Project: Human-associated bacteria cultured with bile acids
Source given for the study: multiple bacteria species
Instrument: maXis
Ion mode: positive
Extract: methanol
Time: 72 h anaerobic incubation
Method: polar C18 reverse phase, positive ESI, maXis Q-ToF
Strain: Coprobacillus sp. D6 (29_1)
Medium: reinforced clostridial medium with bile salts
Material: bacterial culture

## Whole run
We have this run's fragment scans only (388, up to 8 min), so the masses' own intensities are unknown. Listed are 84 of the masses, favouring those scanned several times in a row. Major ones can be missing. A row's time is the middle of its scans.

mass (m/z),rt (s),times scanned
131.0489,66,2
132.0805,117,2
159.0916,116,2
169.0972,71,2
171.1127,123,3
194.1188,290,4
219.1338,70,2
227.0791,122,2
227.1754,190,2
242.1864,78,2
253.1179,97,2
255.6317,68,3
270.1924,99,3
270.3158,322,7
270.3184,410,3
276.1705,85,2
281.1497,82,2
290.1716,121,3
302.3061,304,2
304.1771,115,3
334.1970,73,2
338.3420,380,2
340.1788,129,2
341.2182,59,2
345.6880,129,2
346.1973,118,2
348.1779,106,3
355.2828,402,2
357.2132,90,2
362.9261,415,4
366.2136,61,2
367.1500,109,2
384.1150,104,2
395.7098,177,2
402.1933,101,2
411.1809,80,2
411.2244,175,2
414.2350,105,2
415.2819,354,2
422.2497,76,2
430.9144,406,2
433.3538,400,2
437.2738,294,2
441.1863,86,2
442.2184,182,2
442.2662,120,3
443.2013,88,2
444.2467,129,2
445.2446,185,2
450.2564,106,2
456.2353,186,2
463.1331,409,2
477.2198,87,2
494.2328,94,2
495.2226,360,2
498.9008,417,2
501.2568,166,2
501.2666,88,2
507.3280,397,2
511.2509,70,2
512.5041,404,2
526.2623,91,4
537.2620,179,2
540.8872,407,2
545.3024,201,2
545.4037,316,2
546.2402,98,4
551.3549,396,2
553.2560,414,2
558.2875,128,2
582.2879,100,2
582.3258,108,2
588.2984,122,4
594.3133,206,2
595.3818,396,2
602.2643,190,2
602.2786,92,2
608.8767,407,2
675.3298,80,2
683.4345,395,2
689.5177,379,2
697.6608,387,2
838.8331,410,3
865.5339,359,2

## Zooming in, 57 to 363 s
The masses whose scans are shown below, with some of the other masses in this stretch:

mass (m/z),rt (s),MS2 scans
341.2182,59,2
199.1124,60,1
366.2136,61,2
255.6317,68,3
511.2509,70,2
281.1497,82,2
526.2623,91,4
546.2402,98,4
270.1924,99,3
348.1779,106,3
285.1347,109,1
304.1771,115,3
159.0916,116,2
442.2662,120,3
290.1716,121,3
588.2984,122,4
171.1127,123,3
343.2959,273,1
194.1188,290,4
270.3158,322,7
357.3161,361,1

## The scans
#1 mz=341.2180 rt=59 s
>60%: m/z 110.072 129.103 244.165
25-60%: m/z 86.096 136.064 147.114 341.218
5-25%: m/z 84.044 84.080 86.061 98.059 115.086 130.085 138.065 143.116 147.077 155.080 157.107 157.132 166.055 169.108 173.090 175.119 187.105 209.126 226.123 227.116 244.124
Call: Best ion formula, uncertain: C16H29N4O4+.
Annotated peaks: 84.044: C4H6NO+ | 84.080: C5H10N+ | 86.096: C5H12N+ | 115.086: C5H11N2O+ | 129.103: C6H13N2O+ | 130.085: C6H12NO2+ | 136.064: C7H8N2O+• | 147.077: C5H11N2O3+ | 157.107: C6H13N4O+ | 169.108: C7H13N4O+ | 175.119: C6H15N4O2+ | 226.123: C15H16NO+ | 227.116: C11H17NO4+• | 244.165: C11H22N3O3+ loss of C5H7NO | 341.218: C16H29N4O4+ (precursor)
Chance of each structure for C16H28N4O4 [M+H]+: CC(=O)N1CCN(CC2OCC(NC(=O)NC3CCC3)C2O)CC1, p=36% | prolylprolyllysine, NCCCCC(NC(=O)C1CCCN1C(=O)C1CCCN1)C(=O)O, p=4% | not listed, p=60%

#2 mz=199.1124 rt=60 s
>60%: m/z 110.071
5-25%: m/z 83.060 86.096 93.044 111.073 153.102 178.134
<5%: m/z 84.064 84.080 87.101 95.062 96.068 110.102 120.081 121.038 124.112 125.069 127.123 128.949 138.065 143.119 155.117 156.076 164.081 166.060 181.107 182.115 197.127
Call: Unknown.

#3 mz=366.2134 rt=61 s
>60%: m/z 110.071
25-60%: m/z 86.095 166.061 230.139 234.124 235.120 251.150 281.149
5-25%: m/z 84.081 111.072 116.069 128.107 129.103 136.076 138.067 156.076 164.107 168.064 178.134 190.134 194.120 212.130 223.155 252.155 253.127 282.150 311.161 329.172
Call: [M+H]+ of C17H27N5O4; a weak lead is CCC(C)C(N)C(=O)NC(Cc1cnc[nH]1)C(=O)N1CCCC1C(=O)O or something close to it.
Annotated peaks: 84.081: C5H10N+ | 86.095: C5H12N+ | 110.071: C5H8N3+ | 128.107: C7H14NO+ | 136.076: C8H10NO+ | 156.076: C6H10N3O2+ | 164.107: C10H14NO+ | 166.061: C7H8N3O2+ | 190.134: C11H16N3+ | 212.130: C14H16N2+• | 223.155: C11H19N4O+ | 234.124: C12H16N3O2+ | 251.150: C12H19N4O2+ | 281.149: C14H21N2O4+ loss of C3H7N3

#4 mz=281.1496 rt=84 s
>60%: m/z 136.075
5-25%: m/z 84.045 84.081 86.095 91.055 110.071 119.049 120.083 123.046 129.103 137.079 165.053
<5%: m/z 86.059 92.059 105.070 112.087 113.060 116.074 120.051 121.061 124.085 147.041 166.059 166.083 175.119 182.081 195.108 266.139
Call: The ion is C14H21N2O4+. Class: Carboxylic acids and derivatives.
Annotated peaks: 84.045: C4H6NO+ | 84.081: C5H10N+ | 86.095: C5H12N+ | 91.055: C7H7+ | 119.049: C8H7O+ | 129.103: C6H13N2O+ | 136.075: C8H10NO+ | 165.053: C9H9O3+

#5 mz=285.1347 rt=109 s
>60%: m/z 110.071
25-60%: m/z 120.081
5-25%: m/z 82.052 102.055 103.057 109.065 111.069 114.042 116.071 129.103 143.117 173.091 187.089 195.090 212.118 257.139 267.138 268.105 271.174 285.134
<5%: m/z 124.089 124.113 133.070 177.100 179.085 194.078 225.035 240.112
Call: Ion C15H17N4O2+, likely [M+H]+ of C15H16N4O2; structure open. Class: Carboxylic acids and derivatives.
Annotated peaks: 102.055: C4H8NO2+ | 109.065: C7H9O+ | 110.071: C5H8N3+ | 116.071: C5H10NO2+ | 120.081: C8H10N+ | 195.090: C13H11N2+ loss of C2H6N2O2 | 212.118: C13H14N3+ loss of C2H3NO2 | 240.112: C14H14N3O+ loss of CH3NO | 257.139: C14H17N4O+ loss of CO
Chance of each structure for C15H16N4O2 [M+H]+: CYCLO(-HIS-PHE), O=C1NC(Cc2cnc[nH]2)C(=O)NC1Cc1ccccc1, p=39% | 3-benzyl-6-(4H-imidazol-4-ylmethyl)piperazine-2,5-dione, O=C1NC(CC2C=NC=N2)C(=O)NC1Cc1ccccc1, p=4% | not listed, p=57%

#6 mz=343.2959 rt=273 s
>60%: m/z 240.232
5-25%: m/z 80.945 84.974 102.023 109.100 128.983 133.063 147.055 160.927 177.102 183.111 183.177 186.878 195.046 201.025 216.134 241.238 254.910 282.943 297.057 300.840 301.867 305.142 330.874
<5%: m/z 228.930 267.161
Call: The ion is C19H39N2O3+. Class: Carboxylic acids and derivatives.
Annotated peaks: 109.100: C8H13+ | 183.111: C9H15N2O2+ | 240.232: C15H30NO+

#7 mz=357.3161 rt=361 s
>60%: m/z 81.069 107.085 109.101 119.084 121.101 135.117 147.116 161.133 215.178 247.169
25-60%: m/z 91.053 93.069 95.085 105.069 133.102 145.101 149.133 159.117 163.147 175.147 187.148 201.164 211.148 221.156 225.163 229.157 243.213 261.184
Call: Level 4: C25H41O+.
Annotated peaks: 81.069: C6H9+ | 91.053: C7H7+ | 93.069: C7H9+ | 95.085: C7H11+ | 105.069: C8H9+ | 107.085: C8H11+ | 109.101: C8H13+ | 119.084: C9H11+ | 121.101: C9H13+ | 133.102: C10H13+ | 135.117: C10H15+ | 145.101: C11H13+ | 147.116: C11H15+ | 149.133: C11H17+ | 159.117: C12H15+ | 161.133: C12H17+ | 163.147: C12H19+ | 175.147: C13H19+ | 187.148: C14H19+ | 201.164: C15H21+ | 215.178: C16H23+ | 229.157: C16H21O+

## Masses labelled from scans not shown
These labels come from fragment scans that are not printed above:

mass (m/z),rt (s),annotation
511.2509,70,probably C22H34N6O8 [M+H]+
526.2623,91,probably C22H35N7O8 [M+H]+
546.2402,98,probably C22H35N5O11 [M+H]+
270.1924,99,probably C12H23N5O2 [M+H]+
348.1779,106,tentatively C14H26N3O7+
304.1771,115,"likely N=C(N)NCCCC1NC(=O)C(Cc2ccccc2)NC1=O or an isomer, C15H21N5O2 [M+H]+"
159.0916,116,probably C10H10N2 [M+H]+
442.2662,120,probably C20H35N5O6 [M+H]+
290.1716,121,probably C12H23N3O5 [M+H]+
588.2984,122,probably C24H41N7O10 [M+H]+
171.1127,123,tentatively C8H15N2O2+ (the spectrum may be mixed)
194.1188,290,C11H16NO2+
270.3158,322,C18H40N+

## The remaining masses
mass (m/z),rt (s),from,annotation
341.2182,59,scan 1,tentatively C16H29N4O4+
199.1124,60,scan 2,unlabelled
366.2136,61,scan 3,"tentatively CCC(C)C(N)C(=O)NC(Cc1cnc[nH]1)C(=O)N1CCCC1C(=O)O or an isomer, C17H27N5O4 [M+H]+"
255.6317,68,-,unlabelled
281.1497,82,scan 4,C14H21N2O4+
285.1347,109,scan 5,probably C15H16N4O2 [M+H]+
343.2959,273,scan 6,C19H39N2O3+
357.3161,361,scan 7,C25H41O+